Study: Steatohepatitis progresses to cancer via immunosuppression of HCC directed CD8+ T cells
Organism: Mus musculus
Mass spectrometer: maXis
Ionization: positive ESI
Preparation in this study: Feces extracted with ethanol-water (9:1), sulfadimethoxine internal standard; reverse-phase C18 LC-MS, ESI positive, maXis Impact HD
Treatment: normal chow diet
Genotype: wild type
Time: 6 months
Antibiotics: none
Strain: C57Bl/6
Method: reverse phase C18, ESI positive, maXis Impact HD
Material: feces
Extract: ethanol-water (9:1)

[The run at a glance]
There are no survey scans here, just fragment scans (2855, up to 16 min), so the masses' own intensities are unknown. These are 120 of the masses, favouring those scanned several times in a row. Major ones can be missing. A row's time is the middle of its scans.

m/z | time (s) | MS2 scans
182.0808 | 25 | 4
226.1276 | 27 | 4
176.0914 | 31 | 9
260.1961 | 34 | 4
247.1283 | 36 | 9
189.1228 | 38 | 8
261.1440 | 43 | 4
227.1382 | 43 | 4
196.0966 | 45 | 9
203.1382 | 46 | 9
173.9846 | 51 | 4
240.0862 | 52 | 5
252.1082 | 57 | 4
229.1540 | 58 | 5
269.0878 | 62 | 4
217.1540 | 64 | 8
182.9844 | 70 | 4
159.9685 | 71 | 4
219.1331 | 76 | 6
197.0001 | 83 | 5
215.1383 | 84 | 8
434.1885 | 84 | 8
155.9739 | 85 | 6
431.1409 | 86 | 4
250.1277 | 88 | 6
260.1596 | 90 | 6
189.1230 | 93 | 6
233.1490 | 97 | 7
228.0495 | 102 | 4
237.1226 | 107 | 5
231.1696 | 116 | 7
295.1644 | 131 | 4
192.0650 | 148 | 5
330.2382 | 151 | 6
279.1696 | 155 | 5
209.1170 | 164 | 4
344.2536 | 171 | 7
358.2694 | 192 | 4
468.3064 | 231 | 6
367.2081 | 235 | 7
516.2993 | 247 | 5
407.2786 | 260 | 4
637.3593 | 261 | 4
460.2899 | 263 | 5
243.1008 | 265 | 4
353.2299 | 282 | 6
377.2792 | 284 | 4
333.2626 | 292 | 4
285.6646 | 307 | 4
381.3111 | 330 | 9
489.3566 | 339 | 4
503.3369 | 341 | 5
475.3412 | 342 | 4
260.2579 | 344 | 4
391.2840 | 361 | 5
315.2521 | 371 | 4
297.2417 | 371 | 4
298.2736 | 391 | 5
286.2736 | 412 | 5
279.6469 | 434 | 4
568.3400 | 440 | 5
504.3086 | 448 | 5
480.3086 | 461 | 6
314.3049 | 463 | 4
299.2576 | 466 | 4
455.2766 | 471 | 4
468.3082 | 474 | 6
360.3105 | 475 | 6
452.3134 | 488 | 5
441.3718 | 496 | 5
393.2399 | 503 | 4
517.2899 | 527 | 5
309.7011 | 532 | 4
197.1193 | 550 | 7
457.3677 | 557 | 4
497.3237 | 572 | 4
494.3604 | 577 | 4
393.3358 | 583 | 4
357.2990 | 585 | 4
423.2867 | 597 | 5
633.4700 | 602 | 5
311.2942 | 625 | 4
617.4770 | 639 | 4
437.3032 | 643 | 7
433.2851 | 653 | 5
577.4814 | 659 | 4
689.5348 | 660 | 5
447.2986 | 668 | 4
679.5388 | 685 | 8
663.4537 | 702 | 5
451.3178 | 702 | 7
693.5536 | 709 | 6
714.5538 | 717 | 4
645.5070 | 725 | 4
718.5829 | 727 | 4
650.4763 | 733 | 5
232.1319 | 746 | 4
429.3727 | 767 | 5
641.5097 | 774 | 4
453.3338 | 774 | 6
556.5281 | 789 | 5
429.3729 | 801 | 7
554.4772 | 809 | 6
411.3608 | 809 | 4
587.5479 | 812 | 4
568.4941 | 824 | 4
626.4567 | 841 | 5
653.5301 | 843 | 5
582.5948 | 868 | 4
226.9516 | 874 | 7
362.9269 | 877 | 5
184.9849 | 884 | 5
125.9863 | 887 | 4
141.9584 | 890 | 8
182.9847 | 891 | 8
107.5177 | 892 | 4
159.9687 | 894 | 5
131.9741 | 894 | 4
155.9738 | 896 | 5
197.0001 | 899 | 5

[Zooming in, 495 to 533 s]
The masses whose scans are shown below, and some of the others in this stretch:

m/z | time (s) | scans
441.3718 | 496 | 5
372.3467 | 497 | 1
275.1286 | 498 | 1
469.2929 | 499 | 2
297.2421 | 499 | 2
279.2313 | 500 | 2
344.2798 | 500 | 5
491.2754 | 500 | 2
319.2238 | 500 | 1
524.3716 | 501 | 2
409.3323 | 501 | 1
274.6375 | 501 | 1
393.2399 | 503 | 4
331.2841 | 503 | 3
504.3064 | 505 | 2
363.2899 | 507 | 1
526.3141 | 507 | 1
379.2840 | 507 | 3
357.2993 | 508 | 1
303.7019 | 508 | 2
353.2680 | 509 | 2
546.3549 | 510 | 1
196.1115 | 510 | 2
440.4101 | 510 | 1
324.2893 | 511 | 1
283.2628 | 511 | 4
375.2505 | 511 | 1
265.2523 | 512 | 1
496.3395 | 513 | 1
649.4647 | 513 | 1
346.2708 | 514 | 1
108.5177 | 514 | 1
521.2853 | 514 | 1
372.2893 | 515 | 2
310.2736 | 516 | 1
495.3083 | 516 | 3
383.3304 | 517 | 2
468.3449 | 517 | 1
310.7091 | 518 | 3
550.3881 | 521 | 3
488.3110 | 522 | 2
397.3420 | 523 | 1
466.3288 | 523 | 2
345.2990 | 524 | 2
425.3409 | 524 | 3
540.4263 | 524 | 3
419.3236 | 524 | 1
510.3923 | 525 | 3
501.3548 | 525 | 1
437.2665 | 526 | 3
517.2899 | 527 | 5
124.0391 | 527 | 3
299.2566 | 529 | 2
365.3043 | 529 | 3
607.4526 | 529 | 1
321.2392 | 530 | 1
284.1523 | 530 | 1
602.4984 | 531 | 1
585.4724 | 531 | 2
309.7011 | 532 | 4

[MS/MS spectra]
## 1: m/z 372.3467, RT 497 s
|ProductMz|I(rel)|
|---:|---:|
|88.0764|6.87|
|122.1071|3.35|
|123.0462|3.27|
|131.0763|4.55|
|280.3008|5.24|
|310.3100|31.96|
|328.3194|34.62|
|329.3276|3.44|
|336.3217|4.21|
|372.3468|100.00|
The ion is C22H46NO3+. Confidence 0.91.
Peaks: m/z 88.0764 C4H10NO+; m/z 280.3008 C19H38N+ (loss of C3H8O3); m/z 310.3100 C20H40NO+ (loss of C2H6O2); m/z 328.3194 C20H42NO2+ (loss of C2H4O); m/z 372.3468 C22H46NO3+ (precursor)

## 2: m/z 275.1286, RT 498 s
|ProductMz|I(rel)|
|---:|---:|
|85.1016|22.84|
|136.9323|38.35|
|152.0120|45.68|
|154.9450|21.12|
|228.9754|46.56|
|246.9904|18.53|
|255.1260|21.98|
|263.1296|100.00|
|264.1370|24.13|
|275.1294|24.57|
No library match. No formula scored well. Small ions: 85.1016 C6H13+.

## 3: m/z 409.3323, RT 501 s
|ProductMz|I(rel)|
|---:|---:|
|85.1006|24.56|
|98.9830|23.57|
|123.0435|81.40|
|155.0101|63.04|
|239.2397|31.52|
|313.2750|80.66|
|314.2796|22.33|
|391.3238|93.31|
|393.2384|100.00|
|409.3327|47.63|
Ion formula probably C25H45O4+. A better scan would help confirm this.

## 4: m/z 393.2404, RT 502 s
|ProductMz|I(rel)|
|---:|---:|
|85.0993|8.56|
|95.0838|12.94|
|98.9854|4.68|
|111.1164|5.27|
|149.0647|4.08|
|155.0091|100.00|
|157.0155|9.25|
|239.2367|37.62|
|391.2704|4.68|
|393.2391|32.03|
Ion formula probably C19H38O6P+. A better scan would help confirm this.

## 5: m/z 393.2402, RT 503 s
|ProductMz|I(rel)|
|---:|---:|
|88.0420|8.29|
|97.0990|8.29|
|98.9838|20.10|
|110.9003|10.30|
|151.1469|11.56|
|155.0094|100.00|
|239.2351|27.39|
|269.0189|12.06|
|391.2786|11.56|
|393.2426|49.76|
Ion formula probably C19H38O6P+. A better scan would help confirm this. Confidence 0.79.
Peaks: m/z 98.9838 H4O4P+; m/z 155.0094 C3H8O5P+; m/z 393.2426 C19H38O6P+ (precursor)

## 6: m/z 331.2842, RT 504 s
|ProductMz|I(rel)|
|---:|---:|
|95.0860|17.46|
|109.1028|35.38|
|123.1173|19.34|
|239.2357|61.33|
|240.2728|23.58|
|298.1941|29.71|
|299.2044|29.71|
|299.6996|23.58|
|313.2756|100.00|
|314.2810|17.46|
The ion is C19H39O4+. Some main peaks are unassigned, so the spectrum may be mixed.

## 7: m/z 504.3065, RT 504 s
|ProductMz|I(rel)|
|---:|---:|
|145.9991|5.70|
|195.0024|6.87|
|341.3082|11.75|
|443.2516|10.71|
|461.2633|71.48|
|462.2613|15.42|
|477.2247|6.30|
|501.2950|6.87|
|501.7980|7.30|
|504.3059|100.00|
Tentatively the lipid LPE 18:0 (C23H48NO7P, [M+Na]+). Confidence 0.59.
Peaks: m/z 145.9991 C4H5NO3P+; m/z 195.0024 C3H9NaO6P+; m/z 443.2516 C21H41NaO6P+ (loss of C2H7NO); m/z 461.2633 C21H43NaO7P+ (loss of C2H5N); m/z 462.2613 C20H42NNaO7P+ (loss of C3H6); m/z 504.3059 C23H48NNaO7P+ (precursor)

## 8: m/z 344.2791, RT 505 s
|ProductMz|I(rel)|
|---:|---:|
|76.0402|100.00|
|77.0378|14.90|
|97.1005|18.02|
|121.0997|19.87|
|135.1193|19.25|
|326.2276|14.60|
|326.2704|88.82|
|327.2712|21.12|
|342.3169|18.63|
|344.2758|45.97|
The ion is C19H38NO4+. Confidence 0.99.
Peaks: m/z 76.0402 C2H6NO2+; m/z 77.0378 C6H5+; m/z 97.1005 C7H13+; m/z 326.2704 C19H36NO3+ (loss of H2O); m/z 344.2758 C19H38NO4+ (precursor)

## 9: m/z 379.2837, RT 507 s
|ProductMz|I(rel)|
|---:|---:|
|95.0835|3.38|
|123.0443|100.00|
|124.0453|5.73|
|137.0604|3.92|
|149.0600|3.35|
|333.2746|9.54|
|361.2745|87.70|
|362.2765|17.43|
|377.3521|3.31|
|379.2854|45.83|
The ion is C23H39O4+. Confidence 1.00.
Peaks: m/z 123.0443 C7H7O2+; m/z 361.2745 C23H37O3+ (loss of H2O); m/z 379.2854 C23H39O4+ (precursor)

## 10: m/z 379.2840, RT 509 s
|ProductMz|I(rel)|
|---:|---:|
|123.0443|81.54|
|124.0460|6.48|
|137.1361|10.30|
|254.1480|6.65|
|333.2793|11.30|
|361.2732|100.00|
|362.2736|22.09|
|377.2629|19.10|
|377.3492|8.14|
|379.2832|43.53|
The ion is C23H39O4+. A better scan would help confirm this. Confidence 0.95.
Peaks: m/z 123.0443 C7H7O2+; m/z 333.2793 C22H37O2+ (loss of CH2O2); m/z 361.2732 C23H37O3+ (loss of H2O); m/z 379.2832 C23H39O4+ (precursor)

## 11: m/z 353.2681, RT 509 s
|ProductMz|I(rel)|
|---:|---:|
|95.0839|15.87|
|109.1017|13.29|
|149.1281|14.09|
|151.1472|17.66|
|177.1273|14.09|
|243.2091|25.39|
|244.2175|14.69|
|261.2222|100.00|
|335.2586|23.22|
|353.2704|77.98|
Tentatively the lipid MG 18:3 (C21H36O4, [M+H]+). Confidence 0.56.
Peaks: m/z 109.1017 C8H13+; m/z 151.1472 C11H19+; m/z 177.1273 C12H17O+; m/z 243.2091 C18H27+; m/z 244.2175 C18H28+•; m/z 261.2222 C18H29O+ (loss of C3H8O3); m/z 335.2586 C21H35O3+ (loss of H2O); m/z 353.2704 C21H37O4+ (precursor)

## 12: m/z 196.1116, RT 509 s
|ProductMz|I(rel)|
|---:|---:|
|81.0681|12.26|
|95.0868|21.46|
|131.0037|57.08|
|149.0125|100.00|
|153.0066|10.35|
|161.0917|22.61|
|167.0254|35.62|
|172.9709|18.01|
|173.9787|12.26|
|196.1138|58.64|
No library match. No formula scored well.

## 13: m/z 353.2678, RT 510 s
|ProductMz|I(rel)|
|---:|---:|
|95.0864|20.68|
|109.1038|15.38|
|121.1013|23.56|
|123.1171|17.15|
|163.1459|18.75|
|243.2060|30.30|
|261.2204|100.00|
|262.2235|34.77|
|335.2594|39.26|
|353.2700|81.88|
Ion C21H37O4+, likely [M+H]+ of C21H36O4; structure open. Confidence 0.95.
Peaks: m/z 95.0864 C7H11+; m/z 121.1013 C9H13+; m/z 123.1171 C9H15+; m/z 261.2204 C18H29O+ (loss of C3H8O3); m/z 335.2594 C21H35O3+ (loss of H2O); m/z 353.2700 C21H37O4+ (precursor)

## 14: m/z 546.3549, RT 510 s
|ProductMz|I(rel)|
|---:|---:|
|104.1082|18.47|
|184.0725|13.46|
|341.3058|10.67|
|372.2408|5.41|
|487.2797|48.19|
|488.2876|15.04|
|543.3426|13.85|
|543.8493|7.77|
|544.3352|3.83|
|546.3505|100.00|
Tentatively the lipid LPC 18:0 (C26H54NO7P, [M+Na]+). Confidence 0.51.
Peaks: m/z 341.3058 C21H41O3+; m/z 487.2797 C23H45NaO7P+ (loss of C3H9N); m/z 546.3505 C26H54NNaO7P+ (precursor)

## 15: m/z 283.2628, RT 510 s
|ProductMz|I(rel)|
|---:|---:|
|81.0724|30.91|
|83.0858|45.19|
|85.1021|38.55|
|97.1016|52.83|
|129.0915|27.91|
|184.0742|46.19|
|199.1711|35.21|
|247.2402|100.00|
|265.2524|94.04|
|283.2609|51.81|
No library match. No formula scored well. Losses from the precursor: H2O to 265.2524. Small ions: 129.0915 C7H13O2+, 97.1016 C7H13+, 85.1021 C6H13+, 83.0858 C6H11+.

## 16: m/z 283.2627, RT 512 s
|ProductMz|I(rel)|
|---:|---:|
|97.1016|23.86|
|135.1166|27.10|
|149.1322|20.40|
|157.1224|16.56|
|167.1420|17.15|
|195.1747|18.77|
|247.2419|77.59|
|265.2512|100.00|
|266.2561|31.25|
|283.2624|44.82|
The ion is C18H35O2+. Confidence 1.00.
Peaks: m/z 97.1016 C7H13+; m/z 135.1166 C10H15+; m/z 149.1322 C11H17+; m/z 157.1224 C9H17O2+; m/z 167.1420 C11H19O+; m/z 195.1747 C13H23O+ (loss of C5H12O); m/z 247.2419 C18H31+ (loss of 2 H2O); m/z 265.2512 C18H33O+ (loss of H2O); m/z 283.2624 C18H35O2+ (precursor)

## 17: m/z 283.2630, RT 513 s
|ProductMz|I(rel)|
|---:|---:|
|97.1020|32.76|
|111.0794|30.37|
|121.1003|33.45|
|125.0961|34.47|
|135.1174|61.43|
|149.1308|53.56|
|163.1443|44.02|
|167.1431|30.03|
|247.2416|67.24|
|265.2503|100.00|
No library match. No formula scored well. Losses from the precursor: 2 H2O to 247.2416. Small ions: 97.1020 C7H13+.

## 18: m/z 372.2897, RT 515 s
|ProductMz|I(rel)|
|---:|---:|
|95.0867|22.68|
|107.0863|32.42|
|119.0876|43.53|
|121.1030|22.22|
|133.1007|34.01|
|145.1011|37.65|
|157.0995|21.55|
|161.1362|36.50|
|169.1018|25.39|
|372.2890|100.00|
The ion is C24H38NO2+.

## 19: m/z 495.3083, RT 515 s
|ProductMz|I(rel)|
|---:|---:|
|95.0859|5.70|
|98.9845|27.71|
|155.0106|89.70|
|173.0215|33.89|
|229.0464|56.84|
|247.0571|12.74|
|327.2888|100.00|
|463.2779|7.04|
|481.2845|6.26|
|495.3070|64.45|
Probably LPG O-18:2, C24H47O8P, as [M+H]+. Confidence 0.72.
Peaks: m/z 95.0859 C7H11+; m/z 98.9845 H4O4P+; m/z 155.0106 C3H8O5P+; m/z 173.0215 C3H10O6P+; m/z 229.0464 C6H14O7P+; m/z 247.0571 C6H16O8P+; m/z 327.2888 C20H39O3+; m/z 495.3070 C24H48O8P+ (precursor)

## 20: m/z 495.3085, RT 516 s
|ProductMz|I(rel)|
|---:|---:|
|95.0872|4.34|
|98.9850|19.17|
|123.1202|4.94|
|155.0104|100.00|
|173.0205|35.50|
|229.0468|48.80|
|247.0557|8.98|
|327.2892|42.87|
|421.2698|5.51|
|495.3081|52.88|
Probably LPG O-18:2, C24H47O8P, as [M+H]+. Confidence 0.74.
Peaks: m/z 98.9850 H4O4P+; m/z 155.0104 C3H8O5P+; m/z 173.0205 C3H10O6P+; m/z 229.0468 C6H14O7P+; m/z 327.2892 C20H39O3+; m/z 421.2698 C21H42O6P+ (loss of C3H6O2); m/z 495.3081 C24H48O8P+ (precursor)

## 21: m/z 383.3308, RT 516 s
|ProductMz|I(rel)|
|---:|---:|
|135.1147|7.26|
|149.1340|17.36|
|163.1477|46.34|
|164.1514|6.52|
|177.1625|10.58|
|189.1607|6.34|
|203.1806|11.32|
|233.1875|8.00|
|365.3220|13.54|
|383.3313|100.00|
Ion formula probably C27H43O+. A better scan would help confirm this.

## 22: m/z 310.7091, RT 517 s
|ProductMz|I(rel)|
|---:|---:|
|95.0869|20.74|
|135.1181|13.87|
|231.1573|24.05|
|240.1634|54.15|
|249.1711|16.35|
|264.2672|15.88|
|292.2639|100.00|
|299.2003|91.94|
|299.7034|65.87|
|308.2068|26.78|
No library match. No formula scored well.

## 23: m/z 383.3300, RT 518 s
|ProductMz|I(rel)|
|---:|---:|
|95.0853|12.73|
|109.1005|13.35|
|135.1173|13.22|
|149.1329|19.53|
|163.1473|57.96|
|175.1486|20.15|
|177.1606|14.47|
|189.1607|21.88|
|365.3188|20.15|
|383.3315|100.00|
The ion is C27H43O+. Confidence 1.00.
Peaks: m/z 95.0853 C7H11+; m/z 109.1005 C8H13+; m/z 135.1173 C10H15+; m/z 149.1329 C11H17+; m/z 163.1473 C12H19+; m/z 175.1486 C13H19+; m/z 365.3188 C27H41+ (loss of H2O); m/z 383.3315 C27H43O+ (precursor)

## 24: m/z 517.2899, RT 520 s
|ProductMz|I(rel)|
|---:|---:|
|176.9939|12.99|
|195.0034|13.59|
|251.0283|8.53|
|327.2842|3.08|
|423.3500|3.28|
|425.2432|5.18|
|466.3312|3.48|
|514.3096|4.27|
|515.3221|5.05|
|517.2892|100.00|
Ion formula probably C24H47NaO8P+.

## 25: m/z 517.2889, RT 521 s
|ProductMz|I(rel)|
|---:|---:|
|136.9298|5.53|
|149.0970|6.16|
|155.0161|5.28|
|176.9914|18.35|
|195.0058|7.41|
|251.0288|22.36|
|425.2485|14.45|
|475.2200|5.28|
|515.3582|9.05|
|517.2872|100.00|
Ion formula probably C24H47NaO8P+.

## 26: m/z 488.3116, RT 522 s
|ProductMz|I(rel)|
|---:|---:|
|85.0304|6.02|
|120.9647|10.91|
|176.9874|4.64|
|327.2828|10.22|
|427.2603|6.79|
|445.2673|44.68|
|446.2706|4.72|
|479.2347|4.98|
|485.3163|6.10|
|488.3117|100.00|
Tentatively the lipid LPE O-18:1 (C23H48NO6P, [M+Na]+). Confidence 0.58.
Peaks: m/z 427.2603 C21H41NaO5P+ (loss of C2H7NO); m/z 445.2673 C21H43NaO6P+ (loss of C2H5N); m/z 488.3117 C23H48NNaO6P+ (precursor)

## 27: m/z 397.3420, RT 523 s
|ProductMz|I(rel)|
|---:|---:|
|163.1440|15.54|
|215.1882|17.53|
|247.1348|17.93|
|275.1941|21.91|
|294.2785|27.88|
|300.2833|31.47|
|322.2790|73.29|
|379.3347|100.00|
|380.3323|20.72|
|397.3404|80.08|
Ion formula probably C23H45N2O3+. A better scan would help confirm this.

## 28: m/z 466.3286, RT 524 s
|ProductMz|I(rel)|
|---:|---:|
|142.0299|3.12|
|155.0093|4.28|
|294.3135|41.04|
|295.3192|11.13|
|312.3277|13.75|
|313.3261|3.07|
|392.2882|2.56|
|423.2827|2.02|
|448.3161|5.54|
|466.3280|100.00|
Comes out with scan 26, and the two masses fit one molecule, C23H48NO6P, as [M+Na]+ there and [M+H]+ here. That would make the ion C23H49NO6P+.
Peaks: m/z 155.0093 C3H8O5P+; m/z 294.3135 C20H40N+; m/z 312.3277 C20H42NO+; m/z 448.3161 C23H47NO5P+ (loss of H2O); m/z 466.3280 C23H49NO6P+ (precursor)
Structure candidates for C23H48NO6P [M+H]+, most likely first: CCCCCCCCC=CCCCCCCCCNCCOP(=O)(O)OCC(O)CO (in silico): 0.09; not listed: 0.91

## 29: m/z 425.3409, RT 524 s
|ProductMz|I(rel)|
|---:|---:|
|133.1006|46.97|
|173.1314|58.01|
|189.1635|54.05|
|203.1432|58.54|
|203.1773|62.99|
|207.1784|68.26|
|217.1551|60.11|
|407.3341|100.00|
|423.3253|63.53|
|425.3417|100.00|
The ion is C29H45O2+.

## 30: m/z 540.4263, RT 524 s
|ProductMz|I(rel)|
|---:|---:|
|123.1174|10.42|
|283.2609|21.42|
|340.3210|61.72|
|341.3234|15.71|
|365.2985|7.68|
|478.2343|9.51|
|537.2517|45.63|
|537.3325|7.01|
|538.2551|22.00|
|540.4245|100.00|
Ion formula probably C31H58NO6+. A better scan would help confirm this.

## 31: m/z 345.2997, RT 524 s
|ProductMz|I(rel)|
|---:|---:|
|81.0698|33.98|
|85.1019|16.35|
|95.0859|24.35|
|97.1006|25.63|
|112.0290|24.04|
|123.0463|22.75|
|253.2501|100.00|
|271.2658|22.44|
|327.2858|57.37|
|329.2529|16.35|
The ion is C20H41O4+.

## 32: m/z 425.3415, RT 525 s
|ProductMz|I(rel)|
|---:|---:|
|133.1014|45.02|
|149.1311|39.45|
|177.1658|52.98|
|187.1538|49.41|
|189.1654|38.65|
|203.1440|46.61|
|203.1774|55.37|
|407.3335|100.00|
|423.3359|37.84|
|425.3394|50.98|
The ion is C29H45O2+. Some main peaks are unassigned, so the spectrum may be mixed.

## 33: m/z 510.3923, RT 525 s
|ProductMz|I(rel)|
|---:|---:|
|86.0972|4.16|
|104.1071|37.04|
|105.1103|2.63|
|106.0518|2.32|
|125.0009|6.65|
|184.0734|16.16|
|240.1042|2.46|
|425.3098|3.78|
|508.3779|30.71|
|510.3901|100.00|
Ion C26H57NO6P+, likely [M+H]+ of C26H56NO6P; structure open. A better scan would help confirm this. Confidence 0.83.
Peaks: m/z 86.0972 C5H12N+; m/z 104.1071 C5H14NO+; m/z 184.0734 C5H15NO4P+; m/z 510.3901 C26H57NO6P+ (precursor)

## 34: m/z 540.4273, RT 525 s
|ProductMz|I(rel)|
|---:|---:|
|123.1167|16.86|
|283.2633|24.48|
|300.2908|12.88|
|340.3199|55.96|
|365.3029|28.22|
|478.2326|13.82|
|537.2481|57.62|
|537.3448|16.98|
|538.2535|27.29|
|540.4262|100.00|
Ion formula probably C31H58NO6+.

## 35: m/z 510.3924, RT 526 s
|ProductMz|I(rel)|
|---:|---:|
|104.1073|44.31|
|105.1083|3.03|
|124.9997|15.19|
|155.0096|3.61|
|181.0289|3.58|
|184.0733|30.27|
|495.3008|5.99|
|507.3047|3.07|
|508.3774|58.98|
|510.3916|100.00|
The ion is C26H57NO6P+. Confidence 1.00.
Peaks: m/z 104.1073 C5H14NO+; m/z 124.9997 C2H6O4P+; m/z 155.0096 C3H8O5P+; m/z 184.0733 C5H15NO4P+; m/z 510.3916 C26H57NO6P+ (precursor)

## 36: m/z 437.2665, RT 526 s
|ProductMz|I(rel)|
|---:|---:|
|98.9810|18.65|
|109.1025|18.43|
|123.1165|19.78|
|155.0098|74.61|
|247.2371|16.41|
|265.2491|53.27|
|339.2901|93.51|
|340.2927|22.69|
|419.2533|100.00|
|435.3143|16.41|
Ion C21H42O7P+, likely [M+H]+ of C21H41O7P; structure open. Confidence 0.83. Likely class: Glycerophospholipids. A better scan would help confirm this.
Peaks: m/z 123.1165 C9H15+; m/z 155.0098 C3H8O5P+; m/z 339.2901 C21H39O3+ (loss of H3PO4); m/z 419.2533 C21H40O6P+ (loss of H2O)

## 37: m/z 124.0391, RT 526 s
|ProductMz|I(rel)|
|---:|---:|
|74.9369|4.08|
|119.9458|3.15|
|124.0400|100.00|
The ion is C6H6NO2+. A better scan would help confirm this.

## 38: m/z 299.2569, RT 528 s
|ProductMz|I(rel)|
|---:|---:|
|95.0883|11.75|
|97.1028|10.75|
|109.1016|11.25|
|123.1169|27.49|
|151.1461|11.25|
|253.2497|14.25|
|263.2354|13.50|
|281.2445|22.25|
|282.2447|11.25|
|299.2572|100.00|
The ion is C18H35O3+.

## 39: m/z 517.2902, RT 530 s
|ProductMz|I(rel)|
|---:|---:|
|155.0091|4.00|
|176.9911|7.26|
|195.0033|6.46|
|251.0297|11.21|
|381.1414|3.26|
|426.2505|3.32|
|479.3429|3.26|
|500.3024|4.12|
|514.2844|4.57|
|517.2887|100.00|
Ion formula probably C24H47NaO8P+. A better scan would help confirm this.

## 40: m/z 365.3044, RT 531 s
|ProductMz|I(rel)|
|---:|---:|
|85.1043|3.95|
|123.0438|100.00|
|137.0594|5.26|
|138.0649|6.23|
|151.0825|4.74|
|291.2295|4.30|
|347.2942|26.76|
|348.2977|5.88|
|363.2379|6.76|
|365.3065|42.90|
Ion C23H41O3+, likely [M+H]+ of C23H40O3; structure open. Confidence 0.75.
Peaks: m/z 123.0438 C7H7O2+; m/z 137.0594 C8H9O2+; m/z 347.2942 C23H39O2+ (loss of H2O); m/z 365.3065 C23H41O3+ (precursor)
Structure candidates for C23H40O3 [M+H]+, most likely first: Hansfordiol A, CC(O)CCCCCCCCCCCCCCCc1cc(O)cc(O)c1: 0.04; Isomahubannolide-23, C=C1OC(=O)C(=CCCCCCCCCCCCCCCCCC)C1O: 0.04; 5-[(2R)-2-hydroxyheptadecyl]benzene-1,3-diol, CCCCCCCCCCCCCCCC(O)Cc1cc(O)cc(O)c1: 0.03; not listed: 0.89

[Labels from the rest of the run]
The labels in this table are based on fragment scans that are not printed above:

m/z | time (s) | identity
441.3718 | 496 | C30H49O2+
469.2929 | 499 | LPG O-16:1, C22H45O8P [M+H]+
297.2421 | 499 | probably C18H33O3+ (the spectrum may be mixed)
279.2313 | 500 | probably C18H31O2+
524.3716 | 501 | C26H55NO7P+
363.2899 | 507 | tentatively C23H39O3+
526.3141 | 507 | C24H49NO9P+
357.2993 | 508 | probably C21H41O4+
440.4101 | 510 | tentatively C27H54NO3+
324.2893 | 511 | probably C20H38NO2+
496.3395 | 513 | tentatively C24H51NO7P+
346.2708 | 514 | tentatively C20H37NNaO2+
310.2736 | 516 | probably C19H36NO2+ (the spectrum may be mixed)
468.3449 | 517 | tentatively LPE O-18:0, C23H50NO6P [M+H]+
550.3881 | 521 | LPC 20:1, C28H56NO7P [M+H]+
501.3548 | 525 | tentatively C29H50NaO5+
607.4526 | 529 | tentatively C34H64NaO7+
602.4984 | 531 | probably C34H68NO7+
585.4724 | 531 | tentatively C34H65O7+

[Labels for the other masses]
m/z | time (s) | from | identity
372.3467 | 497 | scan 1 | C22H46NO3+
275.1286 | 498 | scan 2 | unknown
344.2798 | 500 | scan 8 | C19H38NO4+
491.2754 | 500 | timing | probably [M+Na]+ of the molecule that gives 469.2929 (LPG O-16:1)
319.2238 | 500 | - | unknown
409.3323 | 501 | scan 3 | tentatively C25H45O4+
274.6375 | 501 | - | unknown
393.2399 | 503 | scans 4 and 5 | tentatively C19H38O6P+
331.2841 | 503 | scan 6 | probably C19H39O4+ (the spectrum may be mixed)
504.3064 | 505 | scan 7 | tentatively LPE 18:0, C23H48NO7P [M+Na]+
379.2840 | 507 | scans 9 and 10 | C23H39O4+
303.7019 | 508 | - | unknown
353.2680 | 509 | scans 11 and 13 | tentatively MG 18:3, C21H36O4 [M+H]+
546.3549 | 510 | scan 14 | tentatively LPC 18:0, C26H54NO7P [M+Na]+
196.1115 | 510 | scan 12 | unknown
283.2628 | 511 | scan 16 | C18H35O2+
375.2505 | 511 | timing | probably [M+Na]+ of the molecule that gives 353.2680 (tentatively MG 18:3)
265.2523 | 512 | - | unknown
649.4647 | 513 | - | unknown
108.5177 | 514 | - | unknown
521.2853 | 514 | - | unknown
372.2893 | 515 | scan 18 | probably C24H38NO2+
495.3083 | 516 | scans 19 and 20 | likely LPG O-18:2, C24H47O8P [M+H]+
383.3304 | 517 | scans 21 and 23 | tentatively C27H43O+
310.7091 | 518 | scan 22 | unknown
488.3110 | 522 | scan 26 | tentatively LPE O-18:1, C23H48NO6P [M+Na]+
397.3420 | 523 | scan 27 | tentatively C23H45N2O3+
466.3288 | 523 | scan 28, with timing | probably [M+H]+ of the molecule that gives 488.3110 (tentatively LPE O-18:1)
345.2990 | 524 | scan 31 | probably C20H41O4+
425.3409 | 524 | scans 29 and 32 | probably C29H45O2+
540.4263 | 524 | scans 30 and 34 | tentatively C31H58NO6+
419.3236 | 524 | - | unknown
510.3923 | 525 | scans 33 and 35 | probably C26H56NO6P [M+H]+
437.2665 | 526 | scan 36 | probably C21H41O7P [M+H]+
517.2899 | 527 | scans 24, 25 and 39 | tentatively C24H47NaO8P+
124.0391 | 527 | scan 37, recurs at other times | probably C6H6NO2+ (perhaps background, or a peak's tail)
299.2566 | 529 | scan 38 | probably C18H35O3+
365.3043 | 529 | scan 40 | probably C23H40O3 [M+H]+
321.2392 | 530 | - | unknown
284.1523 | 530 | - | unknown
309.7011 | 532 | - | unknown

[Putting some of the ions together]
- At 499 s, 2 masses probably come from one molecule, LPG O-16:1 (C22H45O8P): 469.2929 [M+H]+ and 491.2754 [M+Na]+.
- At 509 s, 2 masses probably come from one molecule, tentatively MG 18:3 (C21H36O4): 353.2680 [M+H]+ and 375.2505 [M+Na]+.
- At 522 s, 2 masses probably come from one molecule, tentatively LPE O-18:1 (C23H48NO6P): 488.3110 [M+Na]+ and 466.3288 [M+H]+.